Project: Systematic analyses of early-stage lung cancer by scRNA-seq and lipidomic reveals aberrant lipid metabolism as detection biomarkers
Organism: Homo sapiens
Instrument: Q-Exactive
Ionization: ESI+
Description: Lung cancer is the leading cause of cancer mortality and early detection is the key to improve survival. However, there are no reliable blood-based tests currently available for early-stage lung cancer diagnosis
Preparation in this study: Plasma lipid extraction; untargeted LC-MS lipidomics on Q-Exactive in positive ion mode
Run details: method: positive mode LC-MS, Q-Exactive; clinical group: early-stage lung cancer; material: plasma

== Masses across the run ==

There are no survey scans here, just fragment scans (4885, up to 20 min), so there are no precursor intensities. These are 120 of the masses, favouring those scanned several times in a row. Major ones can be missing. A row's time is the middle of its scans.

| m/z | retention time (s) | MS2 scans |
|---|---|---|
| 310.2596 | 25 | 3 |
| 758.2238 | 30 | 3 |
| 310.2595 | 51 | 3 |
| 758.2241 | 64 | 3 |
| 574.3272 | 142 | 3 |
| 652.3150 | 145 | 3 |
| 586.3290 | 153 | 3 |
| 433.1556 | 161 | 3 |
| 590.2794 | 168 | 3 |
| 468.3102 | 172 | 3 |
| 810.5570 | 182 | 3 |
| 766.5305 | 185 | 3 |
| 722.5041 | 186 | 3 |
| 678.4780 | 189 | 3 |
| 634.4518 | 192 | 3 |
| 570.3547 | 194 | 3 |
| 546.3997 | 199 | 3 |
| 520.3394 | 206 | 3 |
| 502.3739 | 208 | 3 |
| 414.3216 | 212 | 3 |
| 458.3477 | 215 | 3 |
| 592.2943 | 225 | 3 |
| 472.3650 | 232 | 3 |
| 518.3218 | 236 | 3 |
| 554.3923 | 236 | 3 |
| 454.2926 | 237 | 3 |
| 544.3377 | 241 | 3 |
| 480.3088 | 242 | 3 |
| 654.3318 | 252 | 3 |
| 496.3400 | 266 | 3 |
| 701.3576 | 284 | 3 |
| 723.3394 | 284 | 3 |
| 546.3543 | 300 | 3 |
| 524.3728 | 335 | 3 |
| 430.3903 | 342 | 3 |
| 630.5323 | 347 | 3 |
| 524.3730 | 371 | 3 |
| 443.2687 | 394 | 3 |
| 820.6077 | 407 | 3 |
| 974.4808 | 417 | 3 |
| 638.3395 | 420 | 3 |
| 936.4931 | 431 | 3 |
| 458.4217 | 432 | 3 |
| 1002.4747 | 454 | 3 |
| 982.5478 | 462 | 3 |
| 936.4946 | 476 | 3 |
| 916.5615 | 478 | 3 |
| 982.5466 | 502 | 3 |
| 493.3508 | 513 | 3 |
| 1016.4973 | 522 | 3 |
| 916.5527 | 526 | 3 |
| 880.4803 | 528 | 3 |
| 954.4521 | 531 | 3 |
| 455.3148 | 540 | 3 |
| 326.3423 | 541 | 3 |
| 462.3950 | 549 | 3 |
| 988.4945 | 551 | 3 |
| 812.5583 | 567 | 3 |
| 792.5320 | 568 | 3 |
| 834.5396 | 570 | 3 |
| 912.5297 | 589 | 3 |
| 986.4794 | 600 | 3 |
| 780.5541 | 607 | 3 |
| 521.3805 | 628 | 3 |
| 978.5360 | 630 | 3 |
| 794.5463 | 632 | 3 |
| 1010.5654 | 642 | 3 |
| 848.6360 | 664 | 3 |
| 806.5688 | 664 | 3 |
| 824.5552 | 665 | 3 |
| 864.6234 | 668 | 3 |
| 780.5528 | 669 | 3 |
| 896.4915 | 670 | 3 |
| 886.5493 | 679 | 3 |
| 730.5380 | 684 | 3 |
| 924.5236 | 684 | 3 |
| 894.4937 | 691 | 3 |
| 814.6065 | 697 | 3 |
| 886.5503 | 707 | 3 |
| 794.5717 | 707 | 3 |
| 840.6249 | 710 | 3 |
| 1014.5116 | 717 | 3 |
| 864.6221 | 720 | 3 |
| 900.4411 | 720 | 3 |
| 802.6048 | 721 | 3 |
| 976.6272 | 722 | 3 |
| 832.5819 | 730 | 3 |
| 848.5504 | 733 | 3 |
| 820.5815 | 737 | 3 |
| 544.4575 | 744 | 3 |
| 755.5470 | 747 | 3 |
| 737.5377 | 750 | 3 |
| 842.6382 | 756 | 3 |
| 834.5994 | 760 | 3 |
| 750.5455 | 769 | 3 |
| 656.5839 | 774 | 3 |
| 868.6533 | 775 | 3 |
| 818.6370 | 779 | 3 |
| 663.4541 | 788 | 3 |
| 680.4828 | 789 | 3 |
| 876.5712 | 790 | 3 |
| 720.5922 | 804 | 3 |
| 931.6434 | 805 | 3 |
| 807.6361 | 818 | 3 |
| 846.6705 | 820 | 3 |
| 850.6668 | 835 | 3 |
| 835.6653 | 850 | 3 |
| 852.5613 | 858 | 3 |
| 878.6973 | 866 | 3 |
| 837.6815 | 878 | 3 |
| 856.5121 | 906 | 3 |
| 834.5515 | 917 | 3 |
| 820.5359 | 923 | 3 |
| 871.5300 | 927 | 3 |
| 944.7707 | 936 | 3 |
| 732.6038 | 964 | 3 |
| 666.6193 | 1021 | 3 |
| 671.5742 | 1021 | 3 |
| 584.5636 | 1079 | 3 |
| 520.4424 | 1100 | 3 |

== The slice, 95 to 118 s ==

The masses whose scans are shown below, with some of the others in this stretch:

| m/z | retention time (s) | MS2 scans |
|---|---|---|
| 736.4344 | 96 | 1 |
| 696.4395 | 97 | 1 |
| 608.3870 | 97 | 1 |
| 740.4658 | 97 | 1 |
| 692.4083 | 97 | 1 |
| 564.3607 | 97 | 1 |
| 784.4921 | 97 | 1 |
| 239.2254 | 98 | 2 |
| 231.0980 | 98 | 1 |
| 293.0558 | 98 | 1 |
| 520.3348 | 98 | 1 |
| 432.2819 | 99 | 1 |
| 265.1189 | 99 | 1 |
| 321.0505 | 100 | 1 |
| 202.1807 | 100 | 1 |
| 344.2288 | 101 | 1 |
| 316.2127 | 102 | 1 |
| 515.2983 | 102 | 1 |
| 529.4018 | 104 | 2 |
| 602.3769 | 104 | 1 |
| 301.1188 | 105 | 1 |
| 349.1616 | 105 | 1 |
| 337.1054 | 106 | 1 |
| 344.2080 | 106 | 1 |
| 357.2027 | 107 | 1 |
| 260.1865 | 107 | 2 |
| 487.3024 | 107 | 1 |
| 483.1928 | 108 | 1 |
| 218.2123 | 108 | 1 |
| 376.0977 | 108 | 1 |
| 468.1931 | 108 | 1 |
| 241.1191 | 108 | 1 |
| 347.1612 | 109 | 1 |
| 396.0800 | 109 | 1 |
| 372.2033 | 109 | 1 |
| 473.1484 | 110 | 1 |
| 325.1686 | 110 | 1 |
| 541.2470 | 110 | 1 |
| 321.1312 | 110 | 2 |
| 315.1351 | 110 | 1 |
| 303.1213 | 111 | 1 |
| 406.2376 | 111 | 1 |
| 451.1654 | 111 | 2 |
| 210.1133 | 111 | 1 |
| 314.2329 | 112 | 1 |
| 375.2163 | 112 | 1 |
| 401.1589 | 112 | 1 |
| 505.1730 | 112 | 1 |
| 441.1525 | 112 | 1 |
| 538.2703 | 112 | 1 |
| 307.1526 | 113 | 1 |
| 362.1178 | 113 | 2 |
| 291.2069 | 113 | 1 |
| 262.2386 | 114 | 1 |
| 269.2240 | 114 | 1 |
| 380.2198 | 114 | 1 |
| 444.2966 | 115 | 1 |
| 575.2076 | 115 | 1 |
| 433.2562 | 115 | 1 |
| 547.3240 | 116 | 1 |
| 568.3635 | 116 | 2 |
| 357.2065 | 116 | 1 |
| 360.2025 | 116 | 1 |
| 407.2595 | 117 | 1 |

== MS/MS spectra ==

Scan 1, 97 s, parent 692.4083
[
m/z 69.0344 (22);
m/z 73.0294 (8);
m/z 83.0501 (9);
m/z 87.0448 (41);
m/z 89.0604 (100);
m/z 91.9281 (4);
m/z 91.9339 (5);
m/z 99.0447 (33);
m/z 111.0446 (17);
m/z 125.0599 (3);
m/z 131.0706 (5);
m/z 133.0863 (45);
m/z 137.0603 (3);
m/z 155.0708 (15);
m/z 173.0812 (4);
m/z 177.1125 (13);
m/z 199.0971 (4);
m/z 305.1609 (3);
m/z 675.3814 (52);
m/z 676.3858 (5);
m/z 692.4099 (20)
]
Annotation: C30H62NO16+; most likely C30H58O16 as [M+NH4]+. No structure assigned. Estimated probability 0.95.
Fragment ions:
  692.4099 precursor
  675.3814 C30H59O16+ (loss of NH3)
  199.0971 C10H15O4+
  177.1125 C8H17O4+
  173.0812 C8H13O4+
  155.0708 C8H11O3+
  133.0863 C6H13O3+
  131.0706 C6H11O3+
  111.0446 C6H7O2+
  99.0447 C5H7O2+
  89.0604 C4H9O2+
  87.0448 C4H7O2+
  83.0501 C5H7O+
  73.0294 C3H5O2+
  69.0344 C4H5O+

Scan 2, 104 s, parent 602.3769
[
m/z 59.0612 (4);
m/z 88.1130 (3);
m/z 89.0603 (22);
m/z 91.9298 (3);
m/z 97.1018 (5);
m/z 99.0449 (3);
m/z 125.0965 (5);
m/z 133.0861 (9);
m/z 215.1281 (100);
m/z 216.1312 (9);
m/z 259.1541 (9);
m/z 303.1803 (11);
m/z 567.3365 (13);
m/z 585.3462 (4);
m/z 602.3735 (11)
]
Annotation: C27H56NO13+; most likely C27H52O13 as [M+NH4]+. No structure assigned. Estimated probability 0.96.
Candidates for C27H52O13 [M+NH4]+, with the chance of each:
  O=C(O)CCCCCCCC(=O)OCCOCCOCCOCCOCCOCCOCCOCCOCCO (in silico), p=0.15
  O=C(CCCCCCCC(=O)OCCOCCOCCOCCOCCO)OCCOCCOCCOCCO (in silico), p=0.07
  other, p=0.78
Fragment ions:
  602.3735 precursor
  567.3365 C27H51O12+ (loss of H2O + NH3)
  303.1803 C15H27O6+
  259.1541 C13H23O5+
  215.1281 C11H19O4+
  133.0861 C6H13O3+
  125.0965 C8H13O+
  97.1018 C7H13+
  89.0603 C4H9O2+

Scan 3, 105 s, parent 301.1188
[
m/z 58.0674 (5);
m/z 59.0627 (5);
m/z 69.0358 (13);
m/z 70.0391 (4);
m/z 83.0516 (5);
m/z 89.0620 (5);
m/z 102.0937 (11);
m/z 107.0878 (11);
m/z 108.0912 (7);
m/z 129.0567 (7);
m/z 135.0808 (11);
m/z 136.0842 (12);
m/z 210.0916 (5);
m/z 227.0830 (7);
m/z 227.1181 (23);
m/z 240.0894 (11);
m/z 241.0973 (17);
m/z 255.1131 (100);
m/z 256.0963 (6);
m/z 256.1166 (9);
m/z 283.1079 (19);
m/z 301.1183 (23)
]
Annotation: C16H17N2O4+; most likely C16H16N2O4 as [M+H]+. No structure assigned. Estimated probability 0.90.
Fragment ions:
  301.1183 precursor
  283.1079 C16H15N2O3+ (loss of H2O)
  256.0963 C15H14NO3+ (loss of CH3NO)
  255.1131 C15H15N2O2+ (loss of CH2O2)
  241.0973 C14H13N2O2+ (loss of C2H4O2)
  227.1181 C14H15N2O+ (loss of C2H2O3)
  227.0830 C13H11N2O2+ (loss of C3H6O2)
  210.0916 C14H12NO+ (loss of C2H5NO3)
  135.0808 C9H11O+ (loss of C7H6N2O3)

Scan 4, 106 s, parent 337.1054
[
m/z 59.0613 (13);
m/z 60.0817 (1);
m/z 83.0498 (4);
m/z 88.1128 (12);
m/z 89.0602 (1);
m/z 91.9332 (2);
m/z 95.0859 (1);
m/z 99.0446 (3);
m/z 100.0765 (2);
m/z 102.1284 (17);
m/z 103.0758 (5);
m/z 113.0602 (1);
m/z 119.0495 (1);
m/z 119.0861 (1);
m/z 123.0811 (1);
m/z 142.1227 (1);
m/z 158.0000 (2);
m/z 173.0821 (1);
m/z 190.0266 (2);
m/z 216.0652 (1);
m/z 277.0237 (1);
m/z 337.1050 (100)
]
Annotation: Low-mass fragments fit 119.0861 C9H11+, 102.1284 C6H16N+, 95.0859 C7H11+, 89.0602 C4H9O2+, 88.1128 C5H14N+, 60.0817 C3H10N+, 59.0613 C2H7N2+.

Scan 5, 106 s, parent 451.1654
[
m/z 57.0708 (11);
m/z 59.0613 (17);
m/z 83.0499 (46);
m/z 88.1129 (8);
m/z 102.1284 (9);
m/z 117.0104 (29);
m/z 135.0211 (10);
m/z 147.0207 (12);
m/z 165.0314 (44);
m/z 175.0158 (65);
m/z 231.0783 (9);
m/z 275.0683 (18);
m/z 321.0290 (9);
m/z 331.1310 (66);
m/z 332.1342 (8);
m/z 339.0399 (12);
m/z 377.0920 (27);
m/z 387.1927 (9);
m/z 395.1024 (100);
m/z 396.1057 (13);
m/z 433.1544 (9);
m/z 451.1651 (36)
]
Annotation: Best ion formula, uncertain: C19H33O8P2+. Estimated probability 0.61.
Fragment ions:
  451.1651 precursor
  433.1544 C19H31O7P2+ (loss of H2O)
  395.1024 C15H25O8P2+ (loss of C4H8)
  377.0920 C15H23O7P2+ (loss of C4H10O)
  339.0399 C11H17O8P2+ (loss of C8H16)
  321.0290 C11H15O7P2+ (loss of C8H18O)
  231.0783 C10H16O4P+
  175.0158 C6H8O4P+
  165.0314 C5H10O4P+
  147.0207 C5H8O3P+
  135.0211 C4H8O3P+
  83.0499 C5H7O+
  57.0708 C4H9+

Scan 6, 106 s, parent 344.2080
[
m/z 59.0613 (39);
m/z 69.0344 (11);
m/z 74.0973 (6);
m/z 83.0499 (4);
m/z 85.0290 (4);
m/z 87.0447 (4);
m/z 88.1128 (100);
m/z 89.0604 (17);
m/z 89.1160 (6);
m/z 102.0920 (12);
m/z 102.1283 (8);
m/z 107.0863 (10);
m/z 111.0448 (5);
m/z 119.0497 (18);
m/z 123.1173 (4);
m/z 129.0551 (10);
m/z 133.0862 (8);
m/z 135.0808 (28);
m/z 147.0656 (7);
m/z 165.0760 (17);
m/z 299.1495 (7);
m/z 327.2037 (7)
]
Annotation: Low-mass fragments fit 107.0863 C8H11+, 102.1283 C6H16N+, 89.0604 C4H9O2+, 88.1128 C5H14N+, 74.0973 C4H12N+, 59.0613 C2H7N2+. Commonly read as 89.0604 (polyethylene glycol unit), though other structures fit.

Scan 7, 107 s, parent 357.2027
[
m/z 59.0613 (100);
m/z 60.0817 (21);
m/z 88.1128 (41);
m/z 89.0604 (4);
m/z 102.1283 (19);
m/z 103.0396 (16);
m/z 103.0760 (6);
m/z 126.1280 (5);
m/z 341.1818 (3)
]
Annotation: Low-mass fragments fit 126.1280 C8H16N+, 103.0396 C4H7O3+, 102.1283 C6H16N+, 88.1128 C5H14N+, 60.0817 C3H10N+, 59.0613 C2H7N2+. Tentative formulas, best first: C17H29N2O6+, score 0.47.

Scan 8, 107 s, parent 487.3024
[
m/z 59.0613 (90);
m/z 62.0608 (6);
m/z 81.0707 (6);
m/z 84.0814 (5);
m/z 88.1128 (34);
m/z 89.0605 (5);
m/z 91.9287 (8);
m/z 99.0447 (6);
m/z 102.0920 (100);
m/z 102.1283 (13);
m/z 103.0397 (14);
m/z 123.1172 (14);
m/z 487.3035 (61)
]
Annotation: Low-mass fragments fit 123.1172 C9H15+, 103.0397 C4H7O3+, 102.1283 C6H16N+, 89.0605 C4H9O2+, 88.1128 C5H14N+, 84.0814 C5H10N+, 81.0707 C6H9+, 62.0608 C2H8NO+, 59.0613 C2H7N2+. Tentative formulas, best first: C24H43N2O8+, score 0.15.

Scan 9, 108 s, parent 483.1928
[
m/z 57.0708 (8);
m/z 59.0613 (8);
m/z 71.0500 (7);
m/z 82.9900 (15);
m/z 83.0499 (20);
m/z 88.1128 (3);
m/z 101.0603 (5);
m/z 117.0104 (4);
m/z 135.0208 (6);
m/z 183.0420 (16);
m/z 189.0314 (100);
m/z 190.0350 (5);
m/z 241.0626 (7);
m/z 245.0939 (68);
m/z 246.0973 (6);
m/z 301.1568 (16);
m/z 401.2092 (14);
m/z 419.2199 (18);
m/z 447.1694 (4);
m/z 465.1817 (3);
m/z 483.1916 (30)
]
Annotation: Reads as metal adduct ion. Estimated probability 0.58.

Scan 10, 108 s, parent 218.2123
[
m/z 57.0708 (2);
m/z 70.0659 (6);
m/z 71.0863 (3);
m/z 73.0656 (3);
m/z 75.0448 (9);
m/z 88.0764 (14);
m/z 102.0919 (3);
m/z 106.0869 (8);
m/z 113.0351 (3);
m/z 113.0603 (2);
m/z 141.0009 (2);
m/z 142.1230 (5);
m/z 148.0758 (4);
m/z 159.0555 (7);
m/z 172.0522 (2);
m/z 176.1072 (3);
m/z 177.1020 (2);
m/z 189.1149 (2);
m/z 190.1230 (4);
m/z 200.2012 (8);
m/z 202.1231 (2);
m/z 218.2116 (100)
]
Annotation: C12H28NO2+; most likely C12H27NO2 as [M+H]+. No structure assigned. Estimated probability 0.88. Likely class: Organonitrogen compounds.
Candidates for C12H27NO2 [M+H]+, with the chance of each:
  2-[2-hydroxyethyl(octyl)amino]ethanol, CCCCCCCCN(CCO)CCO, p=0.44
  other, p=0.56
Fragment ions:
  218.2116 precursor
  200.2012 C12H26NO+ (loss of H2O)
  106.0869 C4H12NO2+ (loss of C8H16)
  102.0919 C5H12NO+ (loss of C7H16O)
  88.0764 C4H10NO+ (loss of C8H18O)
  75.0448 C3H7O2+ (loss of C9H21N)
  73.0656 C4H9O+ (loss of C8H19NO)
  71.0863 C5H11+ (loss of C7H17NO2)
  70.0659 C4H8N+
  57.0708 C4H9+ (loss of C8H19NO2)

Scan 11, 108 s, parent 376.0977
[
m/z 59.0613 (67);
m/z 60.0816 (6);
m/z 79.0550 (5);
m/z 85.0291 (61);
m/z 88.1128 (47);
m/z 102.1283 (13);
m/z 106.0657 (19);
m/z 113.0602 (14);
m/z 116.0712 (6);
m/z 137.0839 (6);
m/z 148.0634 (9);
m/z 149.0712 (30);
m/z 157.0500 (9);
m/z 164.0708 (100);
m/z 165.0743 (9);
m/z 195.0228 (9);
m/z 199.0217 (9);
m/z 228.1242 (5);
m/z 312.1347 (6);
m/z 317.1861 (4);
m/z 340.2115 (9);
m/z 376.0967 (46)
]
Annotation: Low-mass fragments fit 116.0712 C5H10NO2+, 106.0657 C7H8N+, 102.1283 C6H16N+, 88.1128 C5H14N+, 85.0291 C4H5O2+, 60.0816 C3H10N+, 59.0613 C2H7N2+. Commonly read as 85.0291 (the acylcarnitine marker), though other structures fit. Tentative formulas, best first: C17H18N3O5S+, score 0.25; C13H18N3O10+, score 0.17.

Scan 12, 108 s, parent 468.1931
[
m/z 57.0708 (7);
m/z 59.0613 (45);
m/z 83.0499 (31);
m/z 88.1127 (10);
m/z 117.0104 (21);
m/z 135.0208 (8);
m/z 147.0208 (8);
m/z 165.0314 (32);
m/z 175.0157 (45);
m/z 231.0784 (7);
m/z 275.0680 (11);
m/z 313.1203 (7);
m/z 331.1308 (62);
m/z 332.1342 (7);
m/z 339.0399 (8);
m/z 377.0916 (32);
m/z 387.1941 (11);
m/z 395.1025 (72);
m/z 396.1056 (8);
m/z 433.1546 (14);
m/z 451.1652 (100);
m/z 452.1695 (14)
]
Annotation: Low-mass fragments fit 88.1127 C5H14N+, 59.0613 C2H7N2+, 57.0708 C4H9+. Tentative formulas, best first: C21H31N3O7P+, score 0.09.

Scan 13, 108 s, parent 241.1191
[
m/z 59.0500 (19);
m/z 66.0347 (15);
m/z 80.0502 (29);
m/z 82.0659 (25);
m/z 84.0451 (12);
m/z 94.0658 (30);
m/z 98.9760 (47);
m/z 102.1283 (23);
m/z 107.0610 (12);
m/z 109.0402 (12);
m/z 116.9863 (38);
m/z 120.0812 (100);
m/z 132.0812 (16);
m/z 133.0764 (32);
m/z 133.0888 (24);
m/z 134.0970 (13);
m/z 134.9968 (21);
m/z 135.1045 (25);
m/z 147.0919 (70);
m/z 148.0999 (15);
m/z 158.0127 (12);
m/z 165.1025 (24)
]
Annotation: Low-mass fragments fit 134.0970 C9H12N+, 133.0764 C8H9N2+, 132.0812 C9H10N+, 120.0812 C8H10N+, 94.0658 C6H8N+, 84.0451 C4H6NO+, 82.0659 C5H8N+, 80.0502 C5H6N+, 66.0347 C4H4N+, 59.0500 C3H7O+. Commonly read as 120.0812 (phenylalanine immonium), though other structures fit.

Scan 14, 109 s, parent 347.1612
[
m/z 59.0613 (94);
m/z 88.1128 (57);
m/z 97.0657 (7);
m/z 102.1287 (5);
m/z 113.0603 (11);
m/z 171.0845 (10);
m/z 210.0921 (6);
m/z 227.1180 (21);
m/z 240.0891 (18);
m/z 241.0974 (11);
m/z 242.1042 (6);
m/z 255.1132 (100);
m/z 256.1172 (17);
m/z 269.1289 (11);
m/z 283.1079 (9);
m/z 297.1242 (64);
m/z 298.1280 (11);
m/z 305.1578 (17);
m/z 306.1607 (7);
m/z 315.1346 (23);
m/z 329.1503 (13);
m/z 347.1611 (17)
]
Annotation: Neutral losses: H2O to 329.1503, CH4O to 315.1346. Tentative formulas, best first: C18H23N2O5+, score 0.72. The first would be C18H22N2O5 as [M+H]+. Assuming C18H23N2O5+: fragments: 329.1503 C18H21N2O4+, 315.1346 C17H19N2O4+, 297.1242 C17H17N2O3+, 283.1079 C16H15N2O3+, 269.1289 C16H17N2O2+, 255.1132 C15H15N2O2+, 242.1042 C11H16NO5+, 241.0974 C14H13N2O2+, 240.0891 C11H14NO5+, 227.1180 C14H15N2O+, 210.0921 C14H12NO+, 113.0603 C6H9O2+, 102.1287 C6H16N+, 97.0657 C6H9O+, 88.1128 C5H14N+, 59.0613 C2H7N2+.

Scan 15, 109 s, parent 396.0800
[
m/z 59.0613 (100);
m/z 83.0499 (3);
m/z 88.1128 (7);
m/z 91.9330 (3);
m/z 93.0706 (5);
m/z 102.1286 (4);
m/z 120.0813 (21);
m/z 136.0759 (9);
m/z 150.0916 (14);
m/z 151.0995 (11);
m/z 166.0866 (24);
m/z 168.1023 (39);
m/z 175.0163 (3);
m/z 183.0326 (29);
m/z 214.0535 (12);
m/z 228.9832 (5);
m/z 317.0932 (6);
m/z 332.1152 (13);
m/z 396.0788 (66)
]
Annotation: C17H19ClN3O4S+; most likely C17H18ClN3O4S as [M+H]+. No structure assigned. Estimated probability 0.98.
Fragment ions:
  396.0788 precursor
  332.1152 C17H19ClN3O2+ (loss of O2S)
  228.9832 C8H6ClN2O2S+ (loss of C9H13NO2)
  214.0535 C9H12NO3S+ (loss of C8H7ClN2O)
  183.0326 C8H8ClN2O+
  168.1023 C9H14NO2+
  166.0866 C9H12NO2+
  150.0916 C9H12NO+
  136.0759 C8H10NO+
  120.0813 C8H10N+
  93.0706 C7H9+
  88.1128 C5H14N+
  59.0613 C2H7N2+

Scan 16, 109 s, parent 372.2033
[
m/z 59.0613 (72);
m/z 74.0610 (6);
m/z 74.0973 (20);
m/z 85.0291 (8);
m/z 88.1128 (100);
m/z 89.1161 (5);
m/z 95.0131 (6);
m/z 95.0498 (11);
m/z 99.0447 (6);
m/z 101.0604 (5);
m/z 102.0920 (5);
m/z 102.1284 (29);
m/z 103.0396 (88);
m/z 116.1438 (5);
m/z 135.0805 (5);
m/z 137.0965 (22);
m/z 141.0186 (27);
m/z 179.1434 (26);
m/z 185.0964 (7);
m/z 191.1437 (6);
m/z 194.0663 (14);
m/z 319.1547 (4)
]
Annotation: Best ion formula, uncertain: C18H30NO7+. Estimated probability 0.59.
Fragment ions:
  319.1547 C18H23O5+ (loss of 2 H2O + NH3)
  194.0663 C6H12NO6+ (loss of C12H18O)
  191.1437 C13H19O+ (loss of C5H11NO6)
  185.0964 C13H13O+
  179.1434 C12H19O+ (loss of C6H11NO6)
  141.0186 C6H5O4+
  137.0965 C9H13O+
  135.0805 C9H11O+
  103.0396 C4H7O3+
  101.0604 C5H9O2+
  99.0447 C5H7O2+
  95.0498 C6H7O+
  95.0131 C5H3O2+
  85.0291 C4H5O2+

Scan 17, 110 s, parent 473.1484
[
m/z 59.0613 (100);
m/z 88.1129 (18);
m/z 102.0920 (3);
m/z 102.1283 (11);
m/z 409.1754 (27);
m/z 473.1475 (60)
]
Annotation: Low-mass fragments fit 102.1283 C6H16N+, 88.1129 C5H14N+, 59.0613 C2H7N2+.

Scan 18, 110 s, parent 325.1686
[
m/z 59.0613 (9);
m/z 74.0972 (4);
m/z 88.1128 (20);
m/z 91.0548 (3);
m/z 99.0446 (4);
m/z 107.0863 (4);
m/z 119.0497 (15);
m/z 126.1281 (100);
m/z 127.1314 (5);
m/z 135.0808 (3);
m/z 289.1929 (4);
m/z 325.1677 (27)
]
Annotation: Best ion formula, uncertain: C17H26ClN2O2+. Estimated probability 0.61.
Candidates for C17H25ClN2O2 [M+H]+, with the chance of each:
  CCCN1CCCCC1C(=O)Nc1c(C)cc(Cl)c(O)c1C (in silico), p=0.06
  CCC1CCCCN1CC(=O)Nc1cc(C)c(Cl)cc1OC, p=0.05
  other, p=0.89
Fragment ions:
  325.1677 precursor
  126.1281 C8H16N+ (loss of C9H10ClNO2)
  119.0497 C8H7O+
  99.0446 C5H7O2+
  88.1128 C5H14N+
  59.0613 C2H7N2+

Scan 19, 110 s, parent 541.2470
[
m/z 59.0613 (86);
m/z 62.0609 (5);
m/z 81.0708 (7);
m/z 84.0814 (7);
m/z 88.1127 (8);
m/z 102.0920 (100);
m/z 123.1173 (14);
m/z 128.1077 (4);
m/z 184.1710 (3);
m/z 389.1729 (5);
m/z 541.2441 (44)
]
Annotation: Low-mass fragments fit 123.1173 C9H15+, 88.1127 C5H14N+, 84.0814 C5H10N+, 81.0708 C6H9+, 59.0613 C2H7N2+.

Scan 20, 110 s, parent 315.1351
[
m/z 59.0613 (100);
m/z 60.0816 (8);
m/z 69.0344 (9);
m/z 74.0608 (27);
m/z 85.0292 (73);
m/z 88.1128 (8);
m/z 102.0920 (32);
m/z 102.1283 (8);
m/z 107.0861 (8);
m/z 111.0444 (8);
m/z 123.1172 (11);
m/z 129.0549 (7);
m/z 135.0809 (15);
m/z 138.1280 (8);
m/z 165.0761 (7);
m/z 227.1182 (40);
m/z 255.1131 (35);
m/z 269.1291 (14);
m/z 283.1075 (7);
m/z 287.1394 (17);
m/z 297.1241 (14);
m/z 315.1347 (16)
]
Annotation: C17H19N2O4+; most likely C17H18N2O4 as [M+H]+. No structure assigned. Estimated probability 0.80.
Fragment ions:
  315.1347 precursor
  297.1241 C17H17N2O3+ (loss of H2O)
  287.1394 C16H19N2O3+ (loss of CO)
  283.1075 C16H15N2O3+ (loss of CH4O)
  269.1291 C16H17N2O2+ (loss of CH2O2)
  255.1131 C15H15N2O2+ (loss of C2H4O2)
  227.1182 C14H15N2O+ (loss of C3H4O3)
  135.0809 C9H11O+ (loss of C8H8N2O3)
  129.0549 C6H9O3+ (loss of C11H10N2O)
  123.1172 C9H15+ (loss of C8H4N2O4)
  111.0444 C6H7O2+
  107.0861 C8H11+
  102.0920 C5H12NO+
  85.0292 C4H5O2+
  74.0608 C3H8NO+
  69.0344 C4H5O+
  60.0816 C3H10N+
  59.0613 C2H7N2+

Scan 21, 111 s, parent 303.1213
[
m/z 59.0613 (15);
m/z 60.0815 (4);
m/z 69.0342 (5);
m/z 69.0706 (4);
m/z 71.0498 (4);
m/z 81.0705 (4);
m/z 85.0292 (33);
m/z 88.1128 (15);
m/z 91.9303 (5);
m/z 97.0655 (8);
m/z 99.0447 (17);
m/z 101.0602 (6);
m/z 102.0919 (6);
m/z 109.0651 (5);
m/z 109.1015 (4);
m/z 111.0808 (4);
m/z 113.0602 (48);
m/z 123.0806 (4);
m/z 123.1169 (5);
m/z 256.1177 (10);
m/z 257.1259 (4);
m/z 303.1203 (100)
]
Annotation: Low-mass fragments fit 109.1015 C8H13+, 88.1128 C5H14N+, 85.0292 C4H5O2+, 81.0705 C6H9+, 69.0706 C5H9+, 60.0815 C3H10N+, 59.0613 C2H7N2+. Commonly read as 85.0292 (the acylcarnitine marker), though other structures fit. Tentative formulas, best first: C12H19N2O7+, score 0.08.

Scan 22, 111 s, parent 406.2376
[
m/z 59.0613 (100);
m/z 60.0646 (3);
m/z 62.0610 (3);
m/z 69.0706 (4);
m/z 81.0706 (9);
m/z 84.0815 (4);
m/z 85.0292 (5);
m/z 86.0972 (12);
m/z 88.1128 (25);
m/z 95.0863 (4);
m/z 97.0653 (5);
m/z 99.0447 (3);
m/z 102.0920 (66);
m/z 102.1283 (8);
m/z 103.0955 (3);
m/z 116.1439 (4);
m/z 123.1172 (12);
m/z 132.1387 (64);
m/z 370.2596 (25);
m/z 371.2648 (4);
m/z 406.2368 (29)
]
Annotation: Low-mass fragments fit 132.1387 C7H18NO+, 123.1172 C9H15+, 102.1283 C6H16N+, 88.1128 C5H14N+, 86.0972 C5H12N+, 81.0706 C6H9+, 59.0613 C2H7N2+. Tentative formulas, best first: C18H36N3O5S+, score 0.09.

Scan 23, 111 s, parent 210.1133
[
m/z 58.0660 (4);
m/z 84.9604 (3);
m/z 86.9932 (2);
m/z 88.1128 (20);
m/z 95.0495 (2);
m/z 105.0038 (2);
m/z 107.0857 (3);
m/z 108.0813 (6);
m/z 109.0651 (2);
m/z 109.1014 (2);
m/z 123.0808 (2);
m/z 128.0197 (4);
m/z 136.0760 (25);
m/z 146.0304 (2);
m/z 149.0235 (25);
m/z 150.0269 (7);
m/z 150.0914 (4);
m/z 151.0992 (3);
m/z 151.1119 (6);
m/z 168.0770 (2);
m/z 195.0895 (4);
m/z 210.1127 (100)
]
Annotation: Best ion formula, uncertain: C11H16NO3+.

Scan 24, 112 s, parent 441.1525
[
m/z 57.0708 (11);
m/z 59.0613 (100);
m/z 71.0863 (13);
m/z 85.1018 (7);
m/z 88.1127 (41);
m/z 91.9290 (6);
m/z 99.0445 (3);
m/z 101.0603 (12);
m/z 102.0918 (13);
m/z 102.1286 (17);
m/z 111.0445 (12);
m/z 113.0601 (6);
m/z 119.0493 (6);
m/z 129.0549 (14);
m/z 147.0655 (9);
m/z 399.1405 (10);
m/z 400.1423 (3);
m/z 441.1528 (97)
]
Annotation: Low-mass fragments fit 102.1286 C6H16N+, 88.1127 C5H14N+, 85.1018 C6H13+, 71.0863 C5H11+, 59.0613 C2H7N2+, 57.0708 C4H9+. Tentative formulas, best first: C19H25N2O10+, score 0.09.

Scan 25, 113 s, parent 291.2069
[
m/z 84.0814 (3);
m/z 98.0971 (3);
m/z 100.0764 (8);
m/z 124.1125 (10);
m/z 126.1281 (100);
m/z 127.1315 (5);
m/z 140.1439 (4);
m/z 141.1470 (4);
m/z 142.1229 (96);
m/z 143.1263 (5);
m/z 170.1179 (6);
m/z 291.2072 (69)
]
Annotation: C17H27N2O2+; most likely C17H26N2O2 as [M+H]+. No structure assigned. Estimated probability 0.92.
Fragment ions:
  291.2072 precursor
  170.1179 C9H16NO2+ (loss of C8H11N)
  142.1229 C8H16NO+ (loss of C9H11NO)
  140.1439 C9H18N+ (loss of C8H9NO2)
  126.1281 C8H16N+ (loss of C9H11NO2)
  124.1125 C8H14N+ (loss of C9H13NO2)
  100.0764 C5H10NO+ (loss of C12H17NO)

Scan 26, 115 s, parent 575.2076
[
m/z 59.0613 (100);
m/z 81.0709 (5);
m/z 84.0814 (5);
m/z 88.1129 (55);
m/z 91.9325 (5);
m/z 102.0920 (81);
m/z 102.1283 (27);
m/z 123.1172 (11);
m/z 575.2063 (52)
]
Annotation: Low-mass fragments fit 123.1172 C9H15+, 102.1283 C6H16N+, 88.1129 C5H14N+, 59.0613 C2H7N2+. Tentative formulas, best first: C24H35N2O14+, score 0.14.

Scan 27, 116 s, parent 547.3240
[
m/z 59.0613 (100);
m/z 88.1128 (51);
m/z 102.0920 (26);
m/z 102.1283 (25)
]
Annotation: Low-mass fragments fit 102.1283 C6H16N+, 88.1128 C5H14N+, 59.0613 C2H7N2+.

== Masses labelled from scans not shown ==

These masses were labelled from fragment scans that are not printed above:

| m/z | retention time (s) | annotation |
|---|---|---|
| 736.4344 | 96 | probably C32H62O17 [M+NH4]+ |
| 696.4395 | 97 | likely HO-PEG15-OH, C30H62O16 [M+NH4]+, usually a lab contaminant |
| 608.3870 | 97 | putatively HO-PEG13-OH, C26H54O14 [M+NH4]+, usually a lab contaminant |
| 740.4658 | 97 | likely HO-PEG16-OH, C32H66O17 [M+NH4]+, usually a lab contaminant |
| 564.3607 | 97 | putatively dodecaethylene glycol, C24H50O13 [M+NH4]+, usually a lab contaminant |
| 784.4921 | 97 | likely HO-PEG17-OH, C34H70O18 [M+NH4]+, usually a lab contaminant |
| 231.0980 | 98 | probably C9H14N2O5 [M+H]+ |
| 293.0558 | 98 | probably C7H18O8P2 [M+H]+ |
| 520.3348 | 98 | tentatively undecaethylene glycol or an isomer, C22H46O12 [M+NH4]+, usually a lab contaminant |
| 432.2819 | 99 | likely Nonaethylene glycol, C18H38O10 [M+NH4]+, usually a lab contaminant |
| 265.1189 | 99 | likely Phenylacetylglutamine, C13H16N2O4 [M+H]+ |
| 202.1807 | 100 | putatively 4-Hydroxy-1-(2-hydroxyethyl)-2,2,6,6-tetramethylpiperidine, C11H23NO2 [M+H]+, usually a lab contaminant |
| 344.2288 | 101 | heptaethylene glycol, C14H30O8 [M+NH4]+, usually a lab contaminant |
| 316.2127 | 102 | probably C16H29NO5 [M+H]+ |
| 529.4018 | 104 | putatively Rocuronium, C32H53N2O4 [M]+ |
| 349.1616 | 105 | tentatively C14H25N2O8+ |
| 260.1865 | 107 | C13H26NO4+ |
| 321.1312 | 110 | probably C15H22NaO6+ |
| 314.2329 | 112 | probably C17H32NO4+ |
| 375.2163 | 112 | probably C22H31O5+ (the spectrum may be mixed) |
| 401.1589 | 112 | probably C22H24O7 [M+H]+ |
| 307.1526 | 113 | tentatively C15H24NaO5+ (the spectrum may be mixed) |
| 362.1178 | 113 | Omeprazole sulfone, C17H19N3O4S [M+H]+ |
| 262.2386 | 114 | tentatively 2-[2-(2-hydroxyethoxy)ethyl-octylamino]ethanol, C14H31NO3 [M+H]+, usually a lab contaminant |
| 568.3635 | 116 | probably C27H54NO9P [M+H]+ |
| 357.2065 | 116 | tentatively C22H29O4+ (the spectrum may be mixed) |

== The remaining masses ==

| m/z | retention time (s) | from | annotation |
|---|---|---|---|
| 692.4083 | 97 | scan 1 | probably C30H58O16 [M+NH4]+ |
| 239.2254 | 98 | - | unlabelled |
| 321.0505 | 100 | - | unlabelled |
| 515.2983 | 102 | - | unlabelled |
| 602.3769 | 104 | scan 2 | probably C27H52O13 [M+NH4]+ |
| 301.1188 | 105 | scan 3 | probably C16H16N2O4 [M+H]+ |
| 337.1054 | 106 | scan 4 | unlabelled |
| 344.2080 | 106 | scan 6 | unlabelled |
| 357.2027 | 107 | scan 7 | unlabelled |
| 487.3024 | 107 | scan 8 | unlabelled |
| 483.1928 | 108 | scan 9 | probably a metal adduct ion |
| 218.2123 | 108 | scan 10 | probably C12H27NO2 [M+H]+ |
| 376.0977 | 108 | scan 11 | unlabelled |
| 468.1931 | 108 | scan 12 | unlabelled |
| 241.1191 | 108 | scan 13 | unlabelled |
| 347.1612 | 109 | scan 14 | unlabelled |
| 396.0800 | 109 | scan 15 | probably C17H18ClN3O4S [M+H]+ |
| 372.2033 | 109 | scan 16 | tentatively C18H30NO7+ |
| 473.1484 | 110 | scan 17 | unlabelled |
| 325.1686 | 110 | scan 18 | tentatively C17H26ClN2O2+ |
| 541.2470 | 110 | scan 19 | unlabelled |
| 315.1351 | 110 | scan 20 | probably C17H18N2O4 [M+H]+ |
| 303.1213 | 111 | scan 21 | unlabelled |
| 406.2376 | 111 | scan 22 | unlabelled |
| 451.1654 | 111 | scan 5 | tentatively C19H33O8P2+ |
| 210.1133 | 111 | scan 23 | tentatively C11H16NO3+ |
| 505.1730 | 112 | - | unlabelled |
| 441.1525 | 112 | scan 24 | unlabelled |
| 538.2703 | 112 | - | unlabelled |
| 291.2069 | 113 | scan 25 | probably C17H26N2O2 [M+H]+ |
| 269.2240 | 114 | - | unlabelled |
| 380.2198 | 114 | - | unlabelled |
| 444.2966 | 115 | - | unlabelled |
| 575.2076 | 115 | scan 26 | unlabelled |
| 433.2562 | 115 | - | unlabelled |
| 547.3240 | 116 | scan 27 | unlabelled |
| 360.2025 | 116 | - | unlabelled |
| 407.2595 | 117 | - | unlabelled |